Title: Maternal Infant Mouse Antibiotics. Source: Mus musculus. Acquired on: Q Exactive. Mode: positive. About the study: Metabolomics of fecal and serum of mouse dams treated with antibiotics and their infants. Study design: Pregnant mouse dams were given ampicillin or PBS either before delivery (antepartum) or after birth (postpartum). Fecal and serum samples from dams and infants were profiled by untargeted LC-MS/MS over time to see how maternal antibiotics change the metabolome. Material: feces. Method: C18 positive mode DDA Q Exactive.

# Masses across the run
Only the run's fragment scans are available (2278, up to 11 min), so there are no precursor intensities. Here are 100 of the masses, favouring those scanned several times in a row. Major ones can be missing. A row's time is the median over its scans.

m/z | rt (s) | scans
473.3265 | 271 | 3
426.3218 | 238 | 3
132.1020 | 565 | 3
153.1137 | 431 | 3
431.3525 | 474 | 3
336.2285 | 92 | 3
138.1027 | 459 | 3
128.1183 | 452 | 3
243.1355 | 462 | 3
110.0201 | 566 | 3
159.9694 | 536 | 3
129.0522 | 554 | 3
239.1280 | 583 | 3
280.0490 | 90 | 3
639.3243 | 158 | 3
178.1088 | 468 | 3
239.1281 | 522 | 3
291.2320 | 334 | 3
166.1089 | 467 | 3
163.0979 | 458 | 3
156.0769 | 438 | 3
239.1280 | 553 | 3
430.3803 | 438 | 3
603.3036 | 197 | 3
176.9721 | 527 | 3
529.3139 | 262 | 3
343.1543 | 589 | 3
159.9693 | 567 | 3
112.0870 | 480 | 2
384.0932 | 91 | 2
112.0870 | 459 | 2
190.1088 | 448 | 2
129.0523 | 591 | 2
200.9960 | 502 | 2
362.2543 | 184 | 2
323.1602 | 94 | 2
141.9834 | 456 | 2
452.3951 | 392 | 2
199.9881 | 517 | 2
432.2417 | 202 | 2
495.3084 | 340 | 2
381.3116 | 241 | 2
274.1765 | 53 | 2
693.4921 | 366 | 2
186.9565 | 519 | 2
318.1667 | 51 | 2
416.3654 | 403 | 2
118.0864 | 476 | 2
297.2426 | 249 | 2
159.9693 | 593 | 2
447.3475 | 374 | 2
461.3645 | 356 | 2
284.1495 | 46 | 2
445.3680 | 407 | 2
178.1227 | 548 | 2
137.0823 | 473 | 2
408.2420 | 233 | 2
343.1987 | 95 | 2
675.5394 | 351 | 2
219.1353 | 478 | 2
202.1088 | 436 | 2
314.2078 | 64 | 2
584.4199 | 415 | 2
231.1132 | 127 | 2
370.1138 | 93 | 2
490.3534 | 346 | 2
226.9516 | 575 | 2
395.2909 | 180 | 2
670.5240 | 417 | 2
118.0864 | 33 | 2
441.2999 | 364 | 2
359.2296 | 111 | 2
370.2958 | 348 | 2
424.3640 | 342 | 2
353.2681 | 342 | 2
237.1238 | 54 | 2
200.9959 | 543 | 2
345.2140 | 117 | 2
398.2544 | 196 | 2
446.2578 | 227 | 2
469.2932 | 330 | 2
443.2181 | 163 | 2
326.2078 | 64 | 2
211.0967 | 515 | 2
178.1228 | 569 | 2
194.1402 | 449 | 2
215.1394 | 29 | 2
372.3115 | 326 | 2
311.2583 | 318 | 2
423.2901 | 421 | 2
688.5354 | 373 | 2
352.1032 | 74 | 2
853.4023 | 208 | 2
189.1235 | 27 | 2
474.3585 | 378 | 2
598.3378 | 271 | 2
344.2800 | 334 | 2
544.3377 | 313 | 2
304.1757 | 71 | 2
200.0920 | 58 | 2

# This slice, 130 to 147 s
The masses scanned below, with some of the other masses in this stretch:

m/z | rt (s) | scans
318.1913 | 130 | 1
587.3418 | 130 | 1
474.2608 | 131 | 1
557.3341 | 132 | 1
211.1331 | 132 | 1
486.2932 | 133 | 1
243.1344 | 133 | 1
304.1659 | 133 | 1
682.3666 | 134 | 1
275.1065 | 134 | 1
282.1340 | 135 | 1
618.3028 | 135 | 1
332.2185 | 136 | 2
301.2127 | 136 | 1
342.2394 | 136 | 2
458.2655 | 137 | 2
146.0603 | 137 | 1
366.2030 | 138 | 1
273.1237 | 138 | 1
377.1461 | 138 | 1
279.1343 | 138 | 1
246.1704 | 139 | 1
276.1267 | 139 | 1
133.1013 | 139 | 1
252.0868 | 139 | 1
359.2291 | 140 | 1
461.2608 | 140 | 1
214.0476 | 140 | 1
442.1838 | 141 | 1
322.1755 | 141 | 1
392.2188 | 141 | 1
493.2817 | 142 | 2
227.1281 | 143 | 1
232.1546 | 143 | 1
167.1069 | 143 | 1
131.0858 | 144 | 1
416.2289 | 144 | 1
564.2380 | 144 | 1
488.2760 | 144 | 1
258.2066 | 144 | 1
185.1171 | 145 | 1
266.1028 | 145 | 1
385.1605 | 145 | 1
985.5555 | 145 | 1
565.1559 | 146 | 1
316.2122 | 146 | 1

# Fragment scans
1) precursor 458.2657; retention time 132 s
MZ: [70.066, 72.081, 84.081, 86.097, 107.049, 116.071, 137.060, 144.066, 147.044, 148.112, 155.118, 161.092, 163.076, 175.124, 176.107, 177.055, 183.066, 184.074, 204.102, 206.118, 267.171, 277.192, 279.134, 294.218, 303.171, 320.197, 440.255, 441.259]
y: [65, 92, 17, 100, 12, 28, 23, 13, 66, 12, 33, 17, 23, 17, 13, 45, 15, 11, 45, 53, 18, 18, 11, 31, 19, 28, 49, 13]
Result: Ion formula probably C25H36N3O5+. (p = 0.53).
Assigned peaks:
440.255 C25H34N3O4+
320.197 C17H26N3O3+
303.171 C17H23N2O3+
294.218 C16H28N3O2+
279.134 C14H19N2O4+
277.192 C16H25N2O2+
267.171 C14H23N2O3+
206.118 C12H16NO2+
204.102 C12H14NO2+
183.066 C9H11O4+
177.055 C10H9O3+
176.107 C11H14NO+
175.124 C11H15N2+
163.076 C10H11O2+
161.092 C6H13N2O3+
155.118 C8H15N2O+
148.112 C10H14N+
147.044 C9H7O2+
144.066 C6H10NO3+
137.060 C8H9O2+
116.071 C5H10NO2+
107.049 C7H7O+
86.097 C5H12N+
84.081 C5H10N+
72.081 C4H10N+
70.066 C4H8N+

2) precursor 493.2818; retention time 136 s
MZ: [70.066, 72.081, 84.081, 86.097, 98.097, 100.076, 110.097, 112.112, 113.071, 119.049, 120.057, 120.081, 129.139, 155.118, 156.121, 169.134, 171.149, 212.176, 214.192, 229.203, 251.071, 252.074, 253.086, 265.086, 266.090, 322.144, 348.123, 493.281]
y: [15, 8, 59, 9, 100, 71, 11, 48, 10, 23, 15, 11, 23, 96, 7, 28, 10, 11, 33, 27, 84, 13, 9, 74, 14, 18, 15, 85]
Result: C28H37N4O4+; most likely C28H36N4O4 as [M+H]+. No structure assigned. (p = 0.97).
Assigned peaks:
493.281 C28H37N4O4+ (precursor)
348.123 C21H18NO4+
322.144 C20H20NO3+
265.086 C17H13O3+
253.086 C16H13O3+
251.071 C16H11O3+
229.203 C11H25N4O+
214.192 C11H24N3O+
212.176 C11H22N3O+
171.149 C9H19N2O+
169.134 C9H17N2O+
155.118 C8H15N2O+
129.139 C7H17N2+
120.081 C8H10N+
120.057 C8H8O+•
119.049 C8H7O+
113.071 C5H9N2O+
112.112 C7H14N+
110.097 C7H12N+
100.076 C5H10NO+
98.097 C6H12N+
86.097 C5H12N+
84.081 C5H10N+
72.081 C4H10N+
70.066 C4H8N+
Ranked candidates for C28H36N4O4 [M+H]+:
O=C1C2c3cc(ccc3OC2c2ccc(O)cc2)C2CC(O)=NCCCN1CCCCNCCCN2: 0.28
O=C1CC2NCCCNCCCCN(CCCN1)C(=O)C=Cc1ccc(O)c(c1)Oc1ccc2cc1: 0.17
O=C1CC2NCCCCNCCCN(CCCN1)C(=O)C1c3cc2ccc3OC1c1ccc(O)cc1: 0.05
O=C1CC2NCCCNCCCCN(CCCN1)C(=O)C1c3c(cccc32)OC1c1ccc(O)cc1: 0.04
something else: 0.46

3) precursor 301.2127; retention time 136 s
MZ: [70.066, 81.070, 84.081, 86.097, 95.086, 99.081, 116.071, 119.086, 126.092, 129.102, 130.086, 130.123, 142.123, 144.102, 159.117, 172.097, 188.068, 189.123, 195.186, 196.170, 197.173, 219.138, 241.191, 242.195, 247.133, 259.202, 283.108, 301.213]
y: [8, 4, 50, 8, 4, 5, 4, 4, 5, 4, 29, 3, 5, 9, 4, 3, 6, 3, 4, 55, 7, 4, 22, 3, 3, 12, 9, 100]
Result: C15H29N2O4+; most likely C15H28N2O4 as [M+H]+. No structure assigned. (p = 0.97).
Assigned peaks:
301.213 C15H29N2O4+ (precursor)
259.202 C13H27N2O3+
241.191 C13H25N2O2+
219.138 C14H19O2+
196.170 C12H22NO+
195.186 C12H23N2+
189.123 C8H17N2O3+
172.097 C8H14NO3+
159.117 C12H15+
144.102 C7H14NO2+
142.123 C8H16NO+
130.123 C7H16NO+
130.086 C6H12NO2+
129.102 C6H13N2O+
126.092 C7H12NO+
119.086 C9H11+
116.071 C5H10NO2+
99.081 C6H11O+
95.086 C7H11+
86.097 C5H12N+
84.081 C5H10N+
81.070 C6H9+
70.066 C4H8N+
Ranked candidates for C15H28N2O4 [M+H]+:
CCCCCCC(=O)NCCCCC(NC(C)=O)C(=O)O (in silico): 0.15
CC(=O)CCCCCNCCCCC(NC(C)=O)C(=O)O (in silico): 0.03
something else: 0.82

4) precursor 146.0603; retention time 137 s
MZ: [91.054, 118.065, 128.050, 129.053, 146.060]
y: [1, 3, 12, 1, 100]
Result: Ion formula C9H8NO+; adduct and structure open. (p = 1.00). Class: Isoquinolines and derivatives.
Assigned peaks:
146.060 C9H8NO+ (precursor)
128.050 C9H6N+
118.065 C8H8N+
91.054 C7H7+

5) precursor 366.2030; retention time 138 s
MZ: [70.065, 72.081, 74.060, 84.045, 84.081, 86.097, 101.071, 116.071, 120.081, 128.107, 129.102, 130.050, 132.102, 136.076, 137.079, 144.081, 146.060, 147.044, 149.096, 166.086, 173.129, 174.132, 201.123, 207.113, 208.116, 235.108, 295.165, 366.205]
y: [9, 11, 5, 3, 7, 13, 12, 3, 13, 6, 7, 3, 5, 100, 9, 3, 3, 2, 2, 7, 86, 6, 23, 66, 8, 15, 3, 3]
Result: [M+H]+ of C18H27N3O5; a weak lead is Thr-Val-Phe, CC(C)C(NC(=O)C(N)C(C)O)C(=O)NC(Cc1ccccc1)C(=O)O or something close to it. (p = 0.58). Class: Polypeptides.
Assigned peaks:
366.205 C18H28N3O5+ (precursor)
235.108 C12H15N2O3+
207.113 C11H15N2O2+
201.123 C9H17N2O3+
173.129 C8H17N2O2+
166.086 C9H12NO2+
136.076 C8H10NO+
132.102 C6H14NO2+
129.102 C6H13N2O+
128.107 C7H14NO+
120.081 C8H10N+
101.071 C4H9N2O+
86.097 C5H12N+
84.081 C5H10N+
74.060 C3H8NO+
72.081 C4H10N+
70.065 C4H8N+

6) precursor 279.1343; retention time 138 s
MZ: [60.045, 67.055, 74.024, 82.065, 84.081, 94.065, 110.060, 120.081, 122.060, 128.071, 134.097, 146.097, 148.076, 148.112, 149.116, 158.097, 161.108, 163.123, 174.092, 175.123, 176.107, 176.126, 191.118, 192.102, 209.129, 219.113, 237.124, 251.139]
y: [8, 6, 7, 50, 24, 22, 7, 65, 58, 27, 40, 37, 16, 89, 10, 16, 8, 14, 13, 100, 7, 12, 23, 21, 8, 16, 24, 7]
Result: Ion formula probably C14H19N2O4+. (p = 0.52).
Assigned peaks:
251.139 C13H19N2O3+
237.124 C12H17N2O3+
219.113 C12H15N2O2+
209.129 C11H17N2O2+
192.102 C11H14NO2+
191.118 C11H15N2O+
176.107 C11H14NO+
175.123 C11H15N2+
174.092 C11H12NO+
163.123 C10H15N2+
161.108 C10H13N2+
158.097 C11H12N+
148.112 C10H14N+
148.076 C9H10NO+
146.097 C10H12N+
134.097 C9H12N+
128.071 C6H10NO2+
122.060 C7H8NO+
120.081 C8H10N+
110.060 C6H8NO+
94.065 C6H8N+
84.081 C5H10N+
82.065 C5H8N+
74.024 C2H4NO2+
67.055 C5H7+
60.045 C2H6NO+

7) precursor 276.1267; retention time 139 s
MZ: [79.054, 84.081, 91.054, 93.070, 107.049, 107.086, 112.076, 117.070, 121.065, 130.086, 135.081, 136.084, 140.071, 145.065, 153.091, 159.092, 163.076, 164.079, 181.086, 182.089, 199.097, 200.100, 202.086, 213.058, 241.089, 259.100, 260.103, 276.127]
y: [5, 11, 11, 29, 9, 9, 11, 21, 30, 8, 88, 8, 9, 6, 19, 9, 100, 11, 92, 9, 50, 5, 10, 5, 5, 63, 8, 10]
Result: Ion formula C12H22NO4S+; adduct and structure open. (p = 0.99).
Assigned peaks:
276.127 C12H22NO4S+ (precursor)
259.100 C12H19O4S+
241.089 C12H17O3S+
213.058 C10H13O3S+
199.097 C10H15O4+
181.086 C10H13O3+
163.076 C10H11O2+
153.091 C9H13O2+
145.065 C10H9O+
135.081 C9H11O+
121.065 C8H9O+
117.070 C9H9+
107.086 C8H11+
107.049 C7H7O+
93.070 C7H9+
91.054 C7H7+
79.054 C6H7+

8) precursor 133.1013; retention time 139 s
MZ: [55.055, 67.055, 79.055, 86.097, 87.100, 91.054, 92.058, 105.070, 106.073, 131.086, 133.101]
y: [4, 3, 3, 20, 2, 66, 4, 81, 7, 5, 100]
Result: Level 4: C10H13+.
Assigned peaks:
133.101 C10H13+ (precursor)
105.070 C8H9+
91.054 C7H7+
55.055 C4H7+

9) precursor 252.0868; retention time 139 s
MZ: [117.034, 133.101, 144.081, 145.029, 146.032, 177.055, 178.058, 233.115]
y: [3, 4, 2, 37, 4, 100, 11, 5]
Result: Ion formula C12H14NO5+; adduct and structure open. (p = 0.99).
Assigned peaks:
177.055 C10H9O3+
145.029 C9H5O2+

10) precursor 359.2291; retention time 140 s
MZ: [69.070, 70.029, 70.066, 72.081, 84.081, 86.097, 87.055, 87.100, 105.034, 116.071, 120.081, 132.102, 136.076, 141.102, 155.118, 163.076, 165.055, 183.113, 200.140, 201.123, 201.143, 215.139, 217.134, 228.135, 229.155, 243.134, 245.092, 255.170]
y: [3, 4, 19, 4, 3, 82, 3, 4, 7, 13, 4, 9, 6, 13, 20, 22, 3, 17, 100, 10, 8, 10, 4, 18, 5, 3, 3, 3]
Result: [M+H]+ of C16H30N4O5; a weak lead is Asn-Leu-Ile, CCC(C)C(NC(=O)C(CC(C)C)NC(=O)C(N)CC(N)=O)C(=O)O or something close to it. (p = 0.52). Class: Polypeptides.
Assigned peaks:
229.155 C11H21N2O3+
228.135 C10H18N3O3+
217.134 C13H17N2O+
215.139 C10H19N2O3+
201.123 C9H17N2O3+
200.140 C9H18N3O2+
183.113 C9H15N2O2+
163.076 C10H11O2+
155.118 C8H15N2O+
141.102 C7H13N2O+
136.076 C8H10NO+
132.102 C6H14NO2+
116.071 C5H10NO2+
105.034 C7H5O+
86.097 C5H12N+
72.081 C4H10N+
70.066 C4H8N+
70.029 C3H4NO+

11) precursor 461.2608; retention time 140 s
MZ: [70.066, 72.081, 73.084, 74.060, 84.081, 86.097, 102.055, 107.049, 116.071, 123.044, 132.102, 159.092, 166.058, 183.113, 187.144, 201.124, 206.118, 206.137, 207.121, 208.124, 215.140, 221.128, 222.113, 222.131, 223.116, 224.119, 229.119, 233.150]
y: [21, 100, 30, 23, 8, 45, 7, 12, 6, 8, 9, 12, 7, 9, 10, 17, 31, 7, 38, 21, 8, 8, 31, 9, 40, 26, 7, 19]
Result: Ion formula probably C20H37N4O8+. (p = 0.55).
Assigned peaks:
233.150 C10H21N2O4+
229.119 C10H17N2O4+
224.119 C14H14N3+
222.113 C12H16NO3+
221.128 C12H17N2O2+
215.140 C10H19N2O3+
208.124 C16H16+•
206.118 C12H16NO2+
201.124 C9H17N2O3+
187.144 C9H19N2O2+
183.113 C9H15N2O2+
159.092 C10H11N2+
132.102 C6H14NO2+
123.044 C7H7O2+
116.071 C5H10NO2+
107.049 C7H7O+
102.055 C4H8NO2+
86.097 C5H12N+
84.081 C5H10N+
74.060 C3H8NO+
72.081 C4H10N+
70.066 C4H8N+

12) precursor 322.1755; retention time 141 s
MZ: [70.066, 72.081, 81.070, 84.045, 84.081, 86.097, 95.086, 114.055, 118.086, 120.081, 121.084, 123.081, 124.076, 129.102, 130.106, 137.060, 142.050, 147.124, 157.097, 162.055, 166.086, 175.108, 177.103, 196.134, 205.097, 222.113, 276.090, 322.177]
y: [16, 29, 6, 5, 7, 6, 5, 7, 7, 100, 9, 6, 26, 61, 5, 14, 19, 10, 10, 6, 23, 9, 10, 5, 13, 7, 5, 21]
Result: C16H24N3O4+; most likely C16H23N3O4 as [M+H]+. No structure assigned. (p = 0.93).
Assigned peaks:
322.177 C16H24N3O4+ (precursor)
222.113 C12H16NO3+
205.097 C11H13N2O2+
196.134 C11H18NO2+
177.103 C10H13N2O+
175.108 C7H15N2O3+
166.086 C9H12NO2+
162.055 C9H8NO2+
157.097 C7H13N2O2+
142.050 C6H8NO3+
137.060 C8H9O2+
129.102 C6H13N2O+
124.076 C7H10NO+
123.081 C8H11O+
120.081 C8H10N+
118.086 C5H12NO2+
114.055 C5H8NO2+
95.086 C7H11+
86.097 C5H12N+
84.081 C5H10N+
84.045 C4H6NO+
81.070 C6H9+
72.081 C4H10N+
70.066 C4H8N+

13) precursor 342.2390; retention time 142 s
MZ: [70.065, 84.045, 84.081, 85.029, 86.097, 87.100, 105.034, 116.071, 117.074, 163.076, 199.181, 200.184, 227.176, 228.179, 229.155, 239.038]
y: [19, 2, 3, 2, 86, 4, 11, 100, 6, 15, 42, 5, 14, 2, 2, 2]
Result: [M+H]+ of C17H31N3O4; a weak lead is Ile-Ile-Pro, CCC(C)C(N)C(=O)NC(C(=O)N1CCCC1C(=O)O)C(C)CC or something close to it. (p = 0.52). Class: Carboxylic acids and derivatives.
Assigned peaks:
227.176 C12H23N2O2+
199.181 C11H23N2O+
163.076 C10H11O2+
116.071 C5H10NO2+
105.034 C7H5O+
86.097 C5H12N+
70.065 C4H8N+
Ranked candidates for C17H31N3O4 [M+H]+:
Ile-Ile-Pro, CCC(C)C(N)C(=O)NC(C(=O)N1CCCC1C(=O)O)C(C)CC: 0.25
Ile-Leu-Pro, CCC(C)C(N)C(=O)NC(CC(C)C)C(=O)N1CCCC1C(=O)O: 0.08
Leu-Ile-Pro, CCC(C)C(NC(=O)C(N)CC(C)C)C(=O)N1CCCC1C(=O)O: 0.05
Leu-Leu-Pro, CC(C)CC(N)C(=O)NC(CC(C)C)C(=O)N1CCCC1C(=O)O: 0.05
something else: 0.57

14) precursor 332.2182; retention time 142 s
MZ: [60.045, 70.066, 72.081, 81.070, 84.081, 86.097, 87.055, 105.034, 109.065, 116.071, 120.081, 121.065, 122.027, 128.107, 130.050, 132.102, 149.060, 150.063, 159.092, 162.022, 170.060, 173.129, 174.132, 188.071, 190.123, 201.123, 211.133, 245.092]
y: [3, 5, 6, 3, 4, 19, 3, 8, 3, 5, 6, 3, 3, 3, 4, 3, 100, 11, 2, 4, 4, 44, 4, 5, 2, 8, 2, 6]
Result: C15H30N3O5+; most likely C15H29N3O5 as [M+H]+. No structure assigned. A better scan would help confirm this. (p = 0.89).
Assigned peaks:
201.123 C9H17N2O3+
173.129 C8H17N2O2+
149.060 C9H9O2+
120.081 C8H10N+
116.071 C5H10NO2+
105.034 C7H5O+
86.097 C5H12N+
84.081 C5H10N+
72.081 C4H10N+
70.066 C4H8N+
Ranked candidates for C15H29N3O5 [M+H]+:
Ile-Thr-Val, CCC(C)C(N)C(=O)NC(C(=O)NC(C(=O)O)C(C)C)C(C)O: 0.14
something else: 0.86

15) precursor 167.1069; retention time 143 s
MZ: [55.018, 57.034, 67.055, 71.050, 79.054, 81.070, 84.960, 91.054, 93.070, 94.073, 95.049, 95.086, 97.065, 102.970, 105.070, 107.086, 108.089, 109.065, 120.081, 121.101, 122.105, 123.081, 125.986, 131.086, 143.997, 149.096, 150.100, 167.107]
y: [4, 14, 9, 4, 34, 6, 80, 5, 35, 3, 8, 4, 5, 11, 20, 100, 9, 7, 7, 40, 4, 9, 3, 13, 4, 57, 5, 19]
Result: Ion formula C10H15O2+; adduct and structure open. Possibly formed in the source. (p = 1.00).
Assigned peaks:
167.107 C10H15O2+ (precursor)
149.096 C10H13O+
131.086 C10H11+
123.081 C8H11O+
109.065 C7H9O+
107.086 C8H11+
105.070 C8H9+
97.065 C6H9O+
95.049 C6H7O+
93.070 C7H9+
91.054 C7H7+
81.070 C6H9+
79.054 C6H7+
71.050 C4H7O+
67.055 C5H7+
57.034 C3H5O+

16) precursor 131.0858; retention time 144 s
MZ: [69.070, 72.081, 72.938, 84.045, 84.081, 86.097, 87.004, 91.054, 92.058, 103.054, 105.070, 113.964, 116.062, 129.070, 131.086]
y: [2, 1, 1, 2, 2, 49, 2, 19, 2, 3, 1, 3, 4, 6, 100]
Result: Small ions: 129.070 C10H9+, 103.054 C8H7+, 91.054 C7H7+. Often a marker: 91.054 (benzyl or tropylium); isomers are possible. Formula: undetermined. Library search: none.

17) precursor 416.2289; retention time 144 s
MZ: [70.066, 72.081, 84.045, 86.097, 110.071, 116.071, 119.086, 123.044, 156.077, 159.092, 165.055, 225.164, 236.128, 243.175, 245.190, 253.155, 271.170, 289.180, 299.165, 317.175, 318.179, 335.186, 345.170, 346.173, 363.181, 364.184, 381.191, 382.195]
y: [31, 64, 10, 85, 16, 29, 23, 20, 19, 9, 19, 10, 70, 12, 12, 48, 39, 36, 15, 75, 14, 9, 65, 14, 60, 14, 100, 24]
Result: Ion formula C20H34NO8+; adduct and structure open. (p = 0.98). Class: Carboxylic acids and derivatives.
Assigned peaks:
381.191 C20H29O7+
363.181 C20H27O6+
345.170 C20H25O5+
335.186 C19H27O5+
317.175 C19H25O4+
299.165 C19H23O3+
289.180 C18H25O3+
271.170 C18H23O2+
245.190 C17H25O+
243.175 C17H23O+
236.128 C13H18NO3+
225.164 C17H21+
165.055 C9H9O3+
123.044 C7H7O2+
119.086 C9H11+

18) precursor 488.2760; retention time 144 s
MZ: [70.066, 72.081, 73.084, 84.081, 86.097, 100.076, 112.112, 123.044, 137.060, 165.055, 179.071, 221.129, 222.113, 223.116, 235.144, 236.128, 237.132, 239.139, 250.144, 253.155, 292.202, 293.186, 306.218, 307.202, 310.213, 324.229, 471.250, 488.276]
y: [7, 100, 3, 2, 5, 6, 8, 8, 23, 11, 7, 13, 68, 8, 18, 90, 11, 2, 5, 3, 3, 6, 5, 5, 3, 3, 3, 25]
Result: Ion formula C26H38N3O6+; adduct and structure open. (p = 0.98). Class: Phenols.
Assigned peaks:
488.276 C26H38N3O6+ (precursor)
307.202 C17H27N2O3+
306.218 C17H28N3O2+
293.186 C16H25N2O3+
250.144 C14H20NO3+
236.128 C13H18NO3+
235.144 C13H19N2O2+
222.113 C12H16NO3+
221.129 C12H17N2O2+
179.071 C10H11O3+
165.055 C9H9O3+
137.060 C8H9O2+
123.044 C7H7O2+
112.112 C7H14N+
100.076 C5H10NO+
86.097 C5H12N+
72.081 C4H10N+
70.066 C4H8N+

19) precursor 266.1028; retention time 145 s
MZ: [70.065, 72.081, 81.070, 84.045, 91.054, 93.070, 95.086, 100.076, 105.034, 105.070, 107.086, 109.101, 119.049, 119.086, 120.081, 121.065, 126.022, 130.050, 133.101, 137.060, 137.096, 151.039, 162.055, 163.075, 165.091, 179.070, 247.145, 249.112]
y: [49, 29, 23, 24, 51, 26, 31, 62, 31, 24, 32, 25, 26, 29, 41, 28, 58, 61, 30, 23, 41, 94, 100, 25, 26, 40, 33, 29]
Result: C13H16NO5+; most likely C13H15NO5 as [M+H]+. No structure assigned. (p = 0.76).
Assigned peaks:
179.070 C10H11O3+
165.091 C10H13O2+
163.075 C10H11O2+
162.055 C9H8NO2+
151.039 C8H7O3+
137.096 C9H13O+
137.060 C8H9O2+
133.101 C10H13+
130.050 C5H8NO3+
121.065 C8H9O+
120.081 C8H10N+
119.086 C9H11+
119.049 C8H7O+
109.101 C8H13+
107.086 C8H11+
105.070 C8H9+
105.034 C7H5O+
100.076 C5H10NO+
95.086 C7H11+
93.070 C7H9+
91.054 C7H7+
84.045 C4H6NO+
81.070 C6H9+
72.081 C4H10N+
70.065 C4H8N+

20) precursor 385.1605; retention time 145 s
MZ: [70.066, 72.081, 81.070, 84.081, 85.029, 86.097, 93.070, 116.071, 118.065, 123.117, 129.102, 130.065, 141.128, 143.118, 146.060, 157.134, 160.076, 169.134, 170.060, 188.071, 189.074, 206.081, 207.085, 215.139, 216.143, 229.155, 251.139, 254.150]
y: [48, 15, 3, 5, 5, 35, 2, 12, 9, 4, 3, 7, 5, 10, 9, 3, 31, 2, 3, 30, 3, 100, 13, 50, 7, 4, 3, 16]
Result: C17H25N2O8+; most likely C17H21NO8 as [M+NH4]+. No structure assigned. (p = 0.92).
Assigned peaks:
215.139 C10H19N2O3+
206.081 C11H12NO3+
188.071 C11H10NO2+
160.076 C10H10NO+
146.060 C9H8NO+
143.118 C7H15N2O+
141.128 C9H17O+
130.065 C9H8N+
118.065 C8H8N+
116.071 C5H10NO2+
86.097 C5H12N+
85.029 C4H5O2+
84.081 C5H10N+
72.081 C4H10N+
70.066 C4H8N+

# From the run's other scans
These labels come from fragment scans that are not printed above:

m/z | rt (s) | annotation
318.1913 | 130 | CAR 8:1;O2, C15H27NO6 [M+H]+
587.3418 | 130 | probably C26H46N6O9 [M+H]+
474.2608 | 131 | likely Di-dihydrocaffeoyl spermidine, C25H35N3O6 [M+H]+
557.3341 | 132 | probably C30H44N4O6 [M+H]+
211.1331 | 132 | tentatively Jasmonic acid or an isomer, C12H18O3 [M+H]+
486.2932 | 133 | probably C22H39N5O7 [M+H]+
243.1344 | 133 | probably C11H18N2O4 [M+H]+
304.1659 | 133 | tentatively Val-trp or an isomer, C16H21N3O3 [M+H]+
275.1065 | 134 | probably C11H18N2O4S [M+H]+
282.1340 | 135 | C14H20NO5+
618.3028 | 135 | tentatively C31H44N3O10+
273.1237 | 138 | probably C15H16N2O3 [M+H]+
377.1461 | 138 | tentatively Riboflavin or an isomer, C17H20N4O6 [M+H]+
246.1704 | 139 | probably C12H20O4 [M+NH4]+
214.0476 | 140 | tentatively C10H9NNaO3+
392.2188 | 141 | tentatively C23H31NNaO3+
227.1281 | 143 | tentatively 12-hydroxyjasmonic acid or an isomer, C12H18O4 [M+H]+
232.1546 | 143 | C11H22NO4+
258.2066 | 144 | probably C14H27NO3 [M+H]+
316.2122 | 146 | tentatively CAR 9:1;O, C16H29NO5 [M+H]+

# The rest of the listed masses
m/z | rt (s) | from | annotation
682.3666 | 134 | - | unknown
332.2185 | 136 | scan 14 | probably C15H29N3O5 [M+H]+
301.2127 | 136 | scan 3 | probably C15H28N2O4 [M+H]+
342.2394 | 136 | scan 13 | tentatively Ile-Ile-Pro or an isomer, C17H31N3O4 [M+H]+
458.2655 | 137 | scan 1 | tentatively C25H36N3O5+
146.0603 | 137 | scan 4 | C9H8NO+
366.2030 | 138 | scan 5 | tentatively Thr-Val-Phe or an isomer, C18H27N3O5 [M+H]+
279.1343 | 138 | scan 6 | tentatively C14H19N2O4+
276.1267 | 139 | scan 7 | C12H22NO4S+
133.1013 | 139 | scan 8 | C10H13+
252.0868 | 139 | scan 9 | C12H14NO5+
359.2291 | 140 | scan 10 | tentatively Asn-Leu-Ile or an isomer, C16H30N4O5 [M+H]+
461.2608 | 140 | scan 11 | tentatively C20H37N4O8+
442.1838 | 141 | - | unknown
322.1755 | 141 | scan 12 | probably C16H23N3O4 [M+H]+
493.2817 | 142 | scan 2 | probably C28H36N4O4 [M+H]+
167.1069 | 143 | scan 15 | C10H15O2+
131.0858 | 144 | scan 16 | unknown
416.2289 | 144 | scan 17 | C20H34NO8+
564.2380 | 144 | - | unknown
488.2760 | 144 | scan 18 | C26H38N3O6+
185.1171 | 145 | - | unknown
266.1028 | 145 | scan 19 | probably C13H15NO5 [M+H]+
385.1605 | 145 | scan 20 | probably C17H21NO8 [M+NH4]+
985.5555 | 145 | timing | probably [2M+H]+ of the molecule that gives 493.2817 (C28H36N4O4)
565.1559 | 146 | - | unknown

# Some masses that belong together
- At 142 s, 2 masses probably come from one molecule, C28H36N4O4: 493.2817 [M+H]+ and 985.5555 [2M+H]+.